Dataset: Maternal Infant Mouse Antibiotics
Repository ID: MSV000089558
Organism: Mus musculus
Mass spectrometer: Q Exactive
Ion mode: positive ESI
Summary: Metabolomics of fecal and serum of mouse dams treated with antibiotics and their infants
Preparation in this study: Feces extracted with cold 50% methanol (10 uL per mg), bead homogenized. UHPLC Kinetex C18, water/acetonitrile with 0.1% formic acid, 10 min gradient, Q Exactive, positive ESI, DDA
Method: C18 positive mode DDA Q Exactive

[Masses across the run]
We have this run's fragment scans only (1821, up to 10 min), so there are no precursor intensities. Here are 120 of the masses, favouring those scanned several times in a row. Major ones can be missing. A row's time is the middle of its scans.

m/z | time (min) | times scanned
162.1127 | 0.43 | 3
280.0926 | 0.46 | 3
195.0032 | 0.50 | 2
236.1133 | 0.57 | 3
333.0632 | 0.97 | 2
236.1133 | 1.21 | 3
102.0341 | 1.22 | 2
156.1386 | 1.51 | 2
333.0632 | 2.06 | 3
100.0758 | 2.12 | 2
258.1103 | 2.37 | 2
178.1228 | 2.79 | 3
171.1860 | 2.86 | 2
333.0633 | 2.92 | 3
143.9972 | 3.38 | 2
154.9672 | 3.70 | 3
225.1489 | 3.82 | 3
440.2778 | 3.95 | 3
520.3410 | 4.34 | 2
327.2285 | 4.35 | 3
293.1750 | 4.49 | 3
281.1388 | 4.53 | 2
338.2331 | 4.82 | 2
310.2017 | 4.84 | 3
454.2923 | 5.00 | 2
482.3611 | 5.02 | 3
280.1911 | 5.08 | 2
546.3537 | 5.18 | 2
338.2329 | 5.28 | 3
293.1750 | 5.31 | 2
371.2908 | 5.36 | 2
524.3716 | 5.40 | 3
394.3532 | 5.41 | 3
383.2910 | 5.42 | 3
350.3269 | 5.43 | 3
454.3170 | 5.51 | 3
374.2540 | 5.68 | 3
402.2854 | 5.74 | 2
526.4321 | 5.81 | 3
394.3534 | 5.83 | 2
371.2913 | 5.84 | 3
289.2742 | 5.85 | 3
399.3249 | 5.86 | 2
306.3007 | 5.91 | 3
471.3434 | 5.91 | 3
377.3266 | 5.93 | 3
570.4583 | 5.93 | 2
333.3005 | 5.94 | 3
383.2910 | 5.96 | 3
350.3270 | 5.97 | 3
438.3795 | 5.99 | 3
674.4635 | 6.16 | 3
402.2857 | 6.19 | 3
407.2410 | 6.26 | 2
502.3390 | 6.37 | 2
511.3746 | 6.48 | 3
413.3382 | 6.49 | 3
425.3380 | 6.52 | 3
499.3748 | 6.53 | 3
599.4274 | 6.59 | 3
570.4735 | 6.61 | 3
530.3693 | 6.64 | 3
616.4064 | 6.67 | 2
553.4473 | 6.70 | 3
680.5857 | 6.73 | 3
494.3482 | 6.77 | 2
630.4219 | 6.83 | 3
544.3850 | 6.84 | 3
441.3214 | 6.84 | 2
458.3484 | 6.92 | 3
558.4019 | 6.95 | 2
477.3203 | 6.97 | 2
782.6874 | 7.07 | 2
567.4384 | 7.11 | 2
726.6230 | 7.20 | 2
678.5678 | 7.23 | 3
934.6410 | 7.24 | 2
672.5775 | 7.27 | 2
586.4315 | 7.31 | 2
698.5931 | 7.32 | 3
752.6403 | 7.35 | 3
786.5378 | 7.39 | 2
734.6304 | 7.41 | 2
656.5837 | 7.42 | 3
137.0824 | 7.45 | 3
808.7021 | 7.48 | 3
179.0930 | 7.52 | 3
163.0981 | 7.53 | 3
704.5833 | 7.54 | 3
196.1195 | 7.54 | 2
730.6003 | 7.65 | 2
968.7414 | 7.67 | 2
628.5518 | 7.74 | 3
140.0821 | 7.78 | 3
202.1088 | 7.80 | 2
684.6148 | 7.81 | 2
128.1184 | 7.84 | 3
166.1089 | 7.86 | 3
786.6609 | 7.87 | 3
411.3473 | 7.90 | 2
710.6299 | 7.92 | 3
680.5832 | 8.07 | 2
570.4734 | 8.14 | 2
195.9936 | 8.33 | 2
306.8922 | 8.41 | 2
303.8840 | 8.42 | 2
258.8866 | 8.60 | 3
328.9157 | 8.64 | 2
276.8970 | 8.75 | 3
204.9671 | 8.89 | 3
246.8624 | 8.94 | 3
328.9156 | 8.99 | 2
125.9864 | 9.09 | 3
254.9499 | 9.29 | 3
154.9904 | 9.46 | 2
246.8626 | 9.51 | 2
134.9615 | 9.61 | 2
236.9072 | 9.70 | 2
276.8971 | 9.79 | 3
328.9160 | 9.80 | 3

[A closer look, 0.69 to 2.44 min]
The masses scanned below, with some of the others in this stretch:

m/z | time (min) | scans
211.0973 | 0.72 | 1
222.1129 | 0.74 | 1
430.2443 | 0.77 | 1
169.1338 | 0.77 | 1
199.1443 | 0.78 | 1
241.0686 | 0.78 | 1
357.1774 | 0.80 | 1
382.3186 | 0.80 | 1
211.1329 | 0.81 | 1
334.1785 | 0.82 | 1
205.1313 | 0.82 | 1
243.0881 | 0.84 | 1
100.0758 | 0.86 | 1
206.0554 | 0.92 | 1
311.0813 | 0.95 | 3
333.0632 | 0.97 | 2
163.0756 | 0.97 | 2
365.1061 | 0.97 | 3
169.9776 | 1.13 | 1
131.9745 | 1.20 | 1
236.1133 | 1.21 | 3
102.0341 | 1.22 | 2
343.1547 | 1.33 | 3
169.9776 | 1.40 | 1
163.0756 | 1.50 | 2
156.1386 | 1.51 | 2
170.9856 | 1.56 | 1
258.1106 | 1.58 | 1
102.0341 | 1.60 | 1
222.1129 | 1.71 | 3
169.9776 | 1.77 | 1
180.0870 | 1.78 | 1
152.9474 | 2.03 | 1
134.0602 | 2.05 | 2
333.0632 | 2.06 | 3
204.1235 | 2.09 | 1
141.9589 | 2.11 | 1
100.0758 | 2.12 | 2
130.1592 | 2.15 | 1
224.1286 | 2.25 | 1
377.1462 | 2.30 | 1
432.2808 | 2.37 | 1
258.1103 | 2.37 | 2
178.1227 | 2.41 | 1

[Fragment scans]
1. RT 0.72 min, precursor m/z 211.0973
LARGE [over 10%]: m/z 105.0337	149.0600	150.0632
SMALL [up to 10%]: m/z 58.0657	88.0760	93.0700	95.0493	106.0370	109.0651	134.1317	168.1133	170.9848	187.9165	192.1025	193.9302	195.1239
C11H15O4+; most likely C11H14O4 as [M+H]+. No structure assigned. Class: Benzene and substituted derivatives.
Possible structures for C11H14O4 [M+H]+ (probability): 2-(2-Hydroxyethoxy)ethyl benzoate, O=C(OCCOCCO)c1ccccc1, p=0.56; other, p=0.44
Peak assignments: 149.0600 C9H9O2+ (loss of C2H6O2); 105.0337 C7H5O+ (loss of C4H10O3)

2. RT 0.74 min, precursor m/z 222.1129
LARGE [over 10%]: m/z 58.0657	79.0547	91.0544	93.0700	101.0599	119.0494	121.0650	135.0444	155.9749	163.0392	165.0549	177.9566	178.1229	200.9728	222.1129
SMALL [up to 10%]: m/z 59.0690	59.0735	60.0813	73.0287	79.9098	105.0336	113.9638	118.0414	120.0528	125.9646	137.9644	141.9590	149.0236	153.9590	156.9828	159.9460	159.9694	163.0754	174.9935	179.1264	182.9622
Ion formula C12H16NO3+; adduct and structure open.
Peak assignments: 222.1129 precursor; 178.1229 C11H16NO+ (loss of CO2); 165.0549 C9H9O3+ (loss of C3H7N); 163.0754 C10H11O2+ (loss of C2H5NO); 163.0392 C9H7O3+ (loss of C3H9N); 149.0236 C8H5O3+ (loss of C4H11N); 135.0444 C8H7O2+ (loss of C4H9NO); 121.0650 C8H9O+ (loss of C4H7NO2); 119.0494 C8H7O+ (loss of C4H9NO2); 105.0336 C7H5O+ (loss of C5H11NO2); 101.0599 C5H9O2+ (loss of C7H7NO); 93.0700 C7H9+ (loss of C5H7NO3); 91.0544 C7H7+ (loss of C5H9NO3); 79.0547 C6H7+ (loss of C6H9NO3); 60.0813 C3H10N+ (loss of C9H6O3); 58.0657 C3H8N+ (loss of C9H8O3)

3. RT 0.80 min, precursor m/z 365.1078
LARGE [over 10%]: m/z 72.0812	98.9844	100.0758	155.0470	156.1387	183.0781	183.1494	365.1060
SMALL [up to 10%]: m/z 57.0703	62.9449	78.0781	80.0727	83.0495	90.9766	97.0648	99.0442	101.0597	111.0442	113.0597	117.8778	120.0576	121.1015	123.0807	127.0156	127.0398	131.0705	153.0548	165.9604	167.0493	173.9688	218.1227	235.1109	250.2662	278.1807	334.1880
Small ions: 156.1387 C9H18NO+, 153.0548 C8H9O3+, 131.0705 C6H11O3+, 127.0398 C6H7O3+, 123.0807 C8H11O+, 121.1015 C9H13+, 113.0597 C6H9O2+, 111.0442 C6H7O2+, 101.0597 C5H9O2+, 100.0758 C5H10NO+, 99.0442 C5H7O2+, 97.0648 C6H9O+, 83.0495 C5H7O+, 72.0812 C4H10N+, 57.0703 C4H9+.

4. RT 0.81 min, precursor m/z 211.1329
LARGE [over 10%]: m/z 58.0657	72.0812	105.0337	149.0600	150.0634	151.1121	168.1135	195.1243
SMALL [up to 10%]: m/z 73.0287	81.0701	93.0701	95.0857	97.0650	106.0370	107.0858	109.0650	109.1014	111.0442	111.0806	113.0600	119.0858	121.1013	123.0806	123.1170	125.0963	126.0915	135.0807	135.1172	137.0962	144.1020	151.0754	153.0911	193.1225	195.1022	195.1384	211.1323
Ion formula C12H19O3+; adduct and structure open.
Peak assignments: 211.1323 precursor; 195.1022 C11H15O3+ (loss of CH4); 193.1225 C12H17O2+ (loss of H2O); 153.0911 C9H13O2+ (loss of C3H6O); 151.1121 C10H15O+ (loss of C2H4O2); 151.0754 C9H11O2+ (loss of C3H8O); 149.0600 C9H9O2+; 137.0962 C9H13O+ (loss of C3H6O2); 135.1172 C10H15+ (loss of C2H4O3); 135.0807 C9H11O+ (loss of C3H8O2); 125.0963 C8H13O+ (loss of C4H6O2); 123.1170 C9H15+ (loss of C3H4O3); 123.0806 C8H11O+ (loss of C4H8O2); 121.1013 C9H13+ (loss of C3H6O3); 119.0858 C9H11+ (loss of C3H8O3); 113.0600 C6H9O2+ (loss of C6H10O); 111.0806 C7H11O+ (loss of C5H8O2); 111.0442 C6H7O2+ (loss of C6H12O); 109.1014 C8H13+ (loss of C4H6O3); 109.0650 C7H9O+ (loss of C5H10O2); 107.0858 C8H11+ (loss of C4H8O3); 105.0337 C7H5O+; 97.0650 C6H9O+ (loss of C6H10O2); 95.0857 C7H11+ (loss of C5H8O3); 93.0701 C7H9+ (loss of C5H10O3); 81.0701 C6H9+ (loss of C6H10O3); 73.0287 C3H5O2+ (loss of C9H14O)

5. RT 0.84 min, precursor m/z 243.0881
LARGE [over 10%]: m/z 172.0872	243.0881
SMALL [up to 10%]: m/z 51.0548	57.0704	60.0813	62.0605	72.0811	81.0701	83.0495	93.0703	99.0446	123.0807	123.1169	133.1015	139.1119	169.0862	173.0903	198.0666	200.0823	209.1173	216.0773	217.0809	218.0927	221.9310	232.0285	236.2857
[M+H]+ of C12H10N4O2; best candidate, uncertain: lumichrome, Cc1cc2nc3[nH]c(=O)[nH]c(=O)c3nc2cc1C. Class: Pteridines and derivatives.
Possible structures for C12H10N4O2 [M+H]+ (probability): lumichrome, Cc1cc2nc3[nH]c(=O)[nH]c(=O)c3nc2cc1C, p=0.56; other, p=0.44
Peak assignments: 243.0881 precursor; 216.0773 C11H10N3O2+ (loss of HCN); 200.0823 C11H10N3O+ (loss of HNCO); 198.0666 C11H8N3O+ (loss of CH3NO); 172.0872 C10H10N3+ (loss of C2HNO2); 99.0446 C5H7O2+ (loss of C7H4N4); 83.0495 C5H7O+ (loss of C7H4N4O)

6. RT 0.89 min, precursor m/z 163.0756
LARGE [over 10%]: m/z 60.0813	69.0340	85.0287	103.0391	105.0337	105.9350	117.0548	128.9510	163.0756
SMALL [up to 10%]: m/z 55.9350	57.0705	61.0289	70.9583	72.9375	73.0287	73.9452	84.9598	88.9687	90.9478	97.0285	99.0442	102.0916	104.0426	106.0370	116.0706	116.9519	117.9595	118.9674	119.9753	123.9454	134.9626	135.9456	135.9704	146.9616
Ion formula C10H11O2+; adduct and structure open. May be an in-source fragment.
Peak assignments: 163.0756 precursor; 105.0337 C7H5O+ (loss of C3H6O); 99.0442 C5H7O2+ (loss of C5H4); 85.0287 C4H5O2+ (loss of C6H6); 69.0340 C4H5O+ (loss of C6H6O); 61.0289 C2H5O2+ (loss of C8H6)

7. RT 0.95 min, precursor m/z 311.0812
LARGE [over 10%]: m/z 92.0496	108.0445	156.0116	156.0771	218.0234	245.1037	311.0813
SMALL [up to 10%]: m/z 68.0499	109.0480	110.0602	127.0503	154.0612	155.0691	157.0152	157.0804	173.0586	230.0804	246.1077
[M+H]+, C12H14N4O4S, COc1cc(NS(=O)(=O)c2ccc(N)cc2)nc(OC)n1, Sulfadimethoxine [level 2] Ambiguous: Sulfadoxine (COc1ncnc(NS(=O)(=O)c2ccc(N)cc2)c1OC) fits too. Compound class: Benzenoids / Benzene and substituted derivatives.
Peak assignments: 311.0813 precursor; 245.1037 C12H13N4O2+ (loss of H2O2S); 218.0234 C6H8N3O4S+ (loss of C6H7N); 156.0771 C6H10N3O2+ (loss of C6H5NO2S); 156.0116 C6H6NO2S+ (loss of C6H9N3O2); 154.0612 C6H8N3O2+ (loss of C6H7NO2S); 127.0503 C5H7N2O2+ (loss of C7H8N2O2S); 110.0602 C6H8NO+; 108.0445 C6H6NO+; 92.0496 C6H6N+

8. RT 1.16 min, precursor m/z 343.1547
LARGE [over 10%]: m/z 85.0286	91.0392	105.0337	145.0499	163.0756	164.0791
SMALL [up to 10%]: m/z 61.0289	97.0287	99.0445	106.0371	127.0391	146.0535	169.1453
Ion formula C20H23O5+; adduct and structure open. Class: Benzene and substituted derivatives.
Peak assignments: 163.0756 C10H11O2+ (loss of C10H12O3); 145.0499 C6H9O4+ (loss of C14H14O); 127.0391 C6H7O3+; 105.0337 C7H5O+; 97.0287 C5H5O2+; 91.0392 C3H7O3+; 85.0286 C4H5O2+; 61.0289 C2H5O2+

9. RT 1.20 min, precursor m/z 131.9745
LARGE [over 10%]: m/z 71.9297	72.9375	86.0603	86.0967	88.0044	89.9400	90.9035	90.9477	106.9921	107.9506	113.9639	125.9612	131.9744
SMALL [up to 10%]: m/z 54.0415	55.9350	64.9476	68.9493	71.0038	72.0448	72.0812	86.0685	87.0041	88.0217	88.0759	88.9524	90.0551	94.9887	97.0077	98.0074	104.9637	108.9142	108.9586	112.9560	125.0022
Likely inorganic or metal-containing ion.

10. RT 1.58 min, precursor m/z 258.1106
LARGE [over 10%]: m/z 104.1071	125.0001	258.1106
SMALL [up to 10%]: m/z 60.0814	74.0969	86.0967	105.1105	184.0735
[M]+ of Glycero-3-phosphocholine (C8H21NO6P); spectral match. C[N+](C)(C)CCOP(=O)(O)OCC(O)CO. Belongs to Glycerophospholipids.
Peak assignments: 258.1106 precursor; 184.0735 C5H15NO4P+ (loss of C3H6O2); 125.0001 C2H6O4P+ (loss of C6H15NO2); 104.1071 C5H14NO+ (loss of C3H7O5P); 86.0967 C5H12N+ (loss of C3H9O6P); 60.0814 C3H10N+ (loss of C5H11O6P)

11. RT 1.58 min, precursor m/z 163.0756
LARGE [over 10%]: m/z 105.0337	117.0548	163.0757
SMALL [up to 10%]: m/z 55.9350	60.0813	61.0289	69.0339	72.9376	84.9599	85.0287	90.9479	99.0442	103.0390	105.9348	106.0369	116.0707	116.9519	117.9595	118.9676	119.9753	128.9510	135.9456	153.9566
Ion formula C10H11O2+; adduct and structure open. May be an in-source fragment.
Peak assignments: 163.0757 precursor; 105.0337 C7H5O+ (loss of C3H6O); 69.0339 C4H5O+ (loss of C6H6O); 61.0289 C2H5O2+ (loss of C8H6)

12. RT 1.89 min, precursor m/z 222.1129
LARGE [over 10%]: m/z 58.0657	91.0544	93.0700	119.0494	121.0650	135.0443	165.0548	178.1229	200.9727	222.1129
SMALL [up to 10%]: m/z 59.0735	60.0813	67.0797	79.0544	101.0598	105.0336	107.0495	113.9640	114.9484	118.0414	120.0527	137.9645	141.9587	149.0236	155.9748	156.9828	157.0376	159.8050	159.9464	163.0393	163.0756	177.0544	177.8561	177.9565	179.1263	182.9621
Ion formula C12H16NO3+; adduct and structure open.
Peak assignments: 222.1129 precursor; 178.1229 C11H16NO+ (loss of CO2); 165.0548 C9H9O3+ (loss of C3H7N); 163.0756 C10H11O2+ (loss of C2H5NO); 163.0393 C9H7O3+ (loss of C3H9N); 149.0236 C8H5O3+ (loss of C4H11N); 135.0443 C8H7O2+ (loss of C4H9NO); 121.0650 C8H9O+ (loss of C4H7NO2); 119.0494 C8H7O+ (loss of C4H9NO2); 105.0336 C7H5O+ (loss of C5H11NO2); 101.0598 C5H9O2+ (loss of C7H7NO); 93.0700 C7H9+ (loss of C5H7NO3); 91.0544 C7H7+ (loss of C5H9NO3); 79.0544 C6H7+ (loss of C6H9NO3); 60.0813 C3H10N+ (loss of C9H6O3); 58.0657 C3H8N+ (loss of C9H8O3)

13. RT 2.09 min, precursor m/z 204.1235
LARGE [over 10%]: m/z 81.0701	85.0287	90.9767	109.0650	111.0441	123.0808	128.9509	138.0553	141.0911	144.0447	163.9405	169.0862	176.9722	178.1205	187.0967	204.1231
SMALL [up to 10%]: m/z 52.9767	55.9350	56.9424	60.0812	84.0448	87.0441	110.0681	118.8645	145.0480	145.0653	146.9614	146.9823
C9H18NO4+; most likely C9H14O4 as [M+NH4]+. No structure assigned.
Possible structures for C9H14O4 [M+NH4]+ (probability): 1,1-Cyclopentanediacetic acid, O=C(O)CC1(CC(=O)O)CCCC1, p=0.35; other, p=0.65
Peak assignments: 204.1231 precursor; 187.0967 C9H15O4+ (loss of NH3); 169.0862 C9H13O3+ (loss of H2O + NH3); 141.0911 C8H13O2+ (loss of CH5NO2); 123.0808 C8H11O+; 111.0441 C6H7O2+; 109.0650 C7H9O+; 87.0441 C4H7O2+ (loss of C5H11NO2); 85.0287 C4H5O2+ (loss of C5H13NO2); 81.0701 C6H9+ (loss of C3H9NO4)

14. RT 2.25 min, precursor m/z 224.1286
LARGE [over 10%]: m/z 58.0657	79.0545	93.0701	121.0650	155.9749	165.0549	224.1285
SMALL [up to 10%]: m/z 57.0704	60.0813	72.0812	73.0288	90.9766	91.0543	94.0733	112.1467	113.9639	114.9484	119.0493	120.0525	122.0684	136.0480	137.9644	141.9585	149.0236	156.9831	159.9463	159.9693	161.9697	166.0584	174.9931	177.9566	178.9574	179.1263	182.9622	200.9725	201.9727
Ion formula C12H18NO3+; adduct and structure open.
Peak assignments: 224.1285 precursor; 165.0549 C9H9O3+ (loss of C3H9N); 121.0650 C8H9O+ (loss of C4H9NO2); 119.0493 C8H7O+ (loss of C4H11NO2); 93.0701 C7H9+ (loss of C5H9NO3); 91.0543 C7H7+ (loss of C5H11NO3); 79.0545 C6H7+ (loss of C6H11NO3); 73.0288 C3H5O2+ (loss of C9H13NO); 72.0812 C4H10N+ (loss of C8H8O3); 60.0813 C3H10N+ (loss of C9H8O3); 58.0657 C3H8N+ (loss of C9H10O3)

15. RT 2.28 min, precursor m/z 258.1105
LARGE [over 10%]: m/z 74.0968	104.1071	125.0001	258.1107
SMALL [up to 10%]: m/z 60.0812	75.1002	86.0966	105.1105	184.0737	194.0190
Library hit: Glycero-3-phosphocholine; C8H21NO6P; [M]+; C[N+](C)(C)CCOP(=O)(O)OCC(O)CO. (Lipids and lipid-like molecules / Glycerophospholipids).
Peak assignments: 258.1107 precursor; 184.0737 C5H15NO4P+ (loss of C3H6O2); 125.0001 C2H6O4P+ (loss of C6H15NO2); 104.1071 C5H14NO+ (loss of C3H7O5P); 86.0966 C5H12N+ (loss of C3H9O6P); 60.0812 C3H10N+ (loss of C5H11O6P)

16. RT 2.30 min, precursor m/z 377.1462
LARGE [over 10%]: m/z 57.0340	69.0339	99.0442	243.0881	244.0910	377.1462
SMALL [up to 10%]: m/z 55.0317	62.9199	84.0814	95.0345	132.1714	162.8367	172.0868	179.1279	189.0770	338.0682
Level 3: C17H20N4O6 | [M+H]+ | Riboflavin or isomer | Cc1cc2nc3c(O)nc(=O)nc-3n(CC(O)C(O)C(O)CO)c2cc1C. Class: Organoheterocyclic compounds / Pteridines and derivatives.
Peak assignments: 377.1462 precursor; 243.0881 C12H11N4O2+ (loss of C5H10O4); 172.0868 C10H10N3+; 99.0442 C5H7O2+; 69.0339 C4H5O+; 57.0340 C3H5O+

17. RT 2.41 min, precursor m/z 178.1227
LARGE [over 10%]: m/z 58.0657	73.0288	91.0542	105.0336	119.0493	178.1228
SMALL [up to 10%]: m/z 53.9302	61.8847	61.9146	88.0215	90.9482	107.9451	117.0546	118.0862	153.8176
Ion formula C11H16NO+; adduct and structure open.
Possible structures for C11H16NO [M]+ (probability): trimethyl(phenacyl)azanium, C[N+](C)(C)CC(=O)c1ccccc1, p=0.32; other, p=0.68
Peak assignments: 178.1228 precursor; 119.0493 C8H7O+ (loss of C3H9N); 105.0336 C7H5O+ (loss of C4H11N); 91.0542 C7H7+ (loss of C4H9NO); 58.0657 C3H8N+ (loss of C8H8O)

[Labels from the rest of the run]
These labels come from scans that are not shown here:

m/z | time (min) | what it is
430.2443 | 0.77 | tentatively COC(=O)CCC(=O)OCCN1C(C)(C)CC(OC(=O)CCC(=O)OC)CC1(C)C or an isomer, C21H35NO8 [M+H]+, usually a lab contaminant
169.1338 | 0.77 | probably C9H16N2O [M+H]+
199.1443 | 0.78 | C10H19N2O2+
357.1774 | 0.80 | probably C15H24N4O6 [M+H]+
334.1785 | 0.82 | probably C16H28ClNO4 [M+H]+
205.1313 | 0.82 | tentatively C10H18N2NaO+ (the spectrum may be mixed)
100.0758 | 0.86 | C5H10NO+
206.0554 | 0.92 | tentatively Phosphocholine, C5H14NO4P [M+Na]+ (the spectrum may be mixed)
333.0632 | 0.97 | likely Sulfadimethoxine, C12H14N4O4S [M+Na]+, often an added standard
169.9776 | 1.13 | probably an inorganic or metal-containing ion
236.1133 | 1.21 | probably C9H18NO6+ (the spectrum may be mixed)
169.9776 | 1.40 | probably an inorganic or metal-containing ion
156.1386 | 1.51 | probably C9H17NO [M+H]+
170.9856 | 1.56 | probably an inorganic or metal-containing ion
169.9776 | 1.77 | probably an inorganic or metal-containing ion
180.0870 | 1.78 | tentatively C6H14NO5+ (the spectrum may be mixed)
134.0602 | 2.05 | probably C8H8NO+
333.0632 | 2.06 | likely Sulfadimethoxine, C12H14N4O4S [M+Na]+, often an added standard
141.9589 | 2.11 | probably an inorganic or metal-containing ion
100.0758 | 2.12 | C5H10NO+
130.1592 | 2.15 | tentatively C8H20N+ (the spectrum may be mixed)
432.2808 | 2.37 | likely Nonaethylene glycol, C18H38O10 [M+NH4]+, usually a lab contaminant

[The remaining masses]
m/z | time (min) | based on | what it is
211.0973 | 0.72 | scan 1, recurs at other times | probably C11H14O4 [M+H]+ (perhaps background, or a peak's tail)
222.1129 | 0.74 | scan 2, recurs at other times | C12H16NO3+ (perhaps background, or a peak's tail)
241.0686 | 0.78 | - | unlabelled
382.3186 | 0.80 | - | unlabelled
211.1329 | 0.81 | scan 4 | C12H19O3+
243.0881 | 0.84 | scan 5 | tentatively lumichrome, C12H10N4O2 [M+H]+
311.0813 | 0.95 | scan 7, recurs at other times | putatively Sulfadimethoxine or an isomer, C12H14N4O4S [M+H]+, often an added standard (perhaps background, or a peak's tail)
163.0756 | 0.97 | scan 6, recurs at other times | C10H11O2+ (perhaps background, or a peak's tail)
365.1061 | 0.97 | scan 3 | unlabelled
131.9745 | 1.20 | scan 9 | probably an inorganic or metal-containing ion
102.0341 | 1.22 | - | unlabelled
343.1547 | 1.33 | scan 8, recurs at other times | C20H23O5+ (perhaps background, or a peak's tail)
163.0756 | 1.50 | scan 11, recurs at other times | C10H11O2+ (perhaps background, or a peak's tail)
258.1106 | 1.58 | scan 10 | putatively Glycero-3-phosphocholine, C8H21NO6P [M]+
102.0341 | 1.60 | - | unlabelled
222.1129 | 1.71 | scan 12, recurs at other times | C12H16NO3+ (perhaps background, or a peak's tail)
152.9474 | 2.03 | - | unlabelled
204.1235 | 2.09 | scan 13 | probably C9H14O4 [M+NH4]+
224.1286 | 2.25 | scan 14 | C12H18NO3+
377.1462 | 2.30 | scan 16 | tentatively Riboflavin or an isomer, C17H20N4O6 [M+H]+
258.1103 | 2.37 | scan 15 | putatively Glycero-3-phosphocholine, C8H21NO6P [M]+
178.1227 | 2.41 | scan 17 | C11H16NO+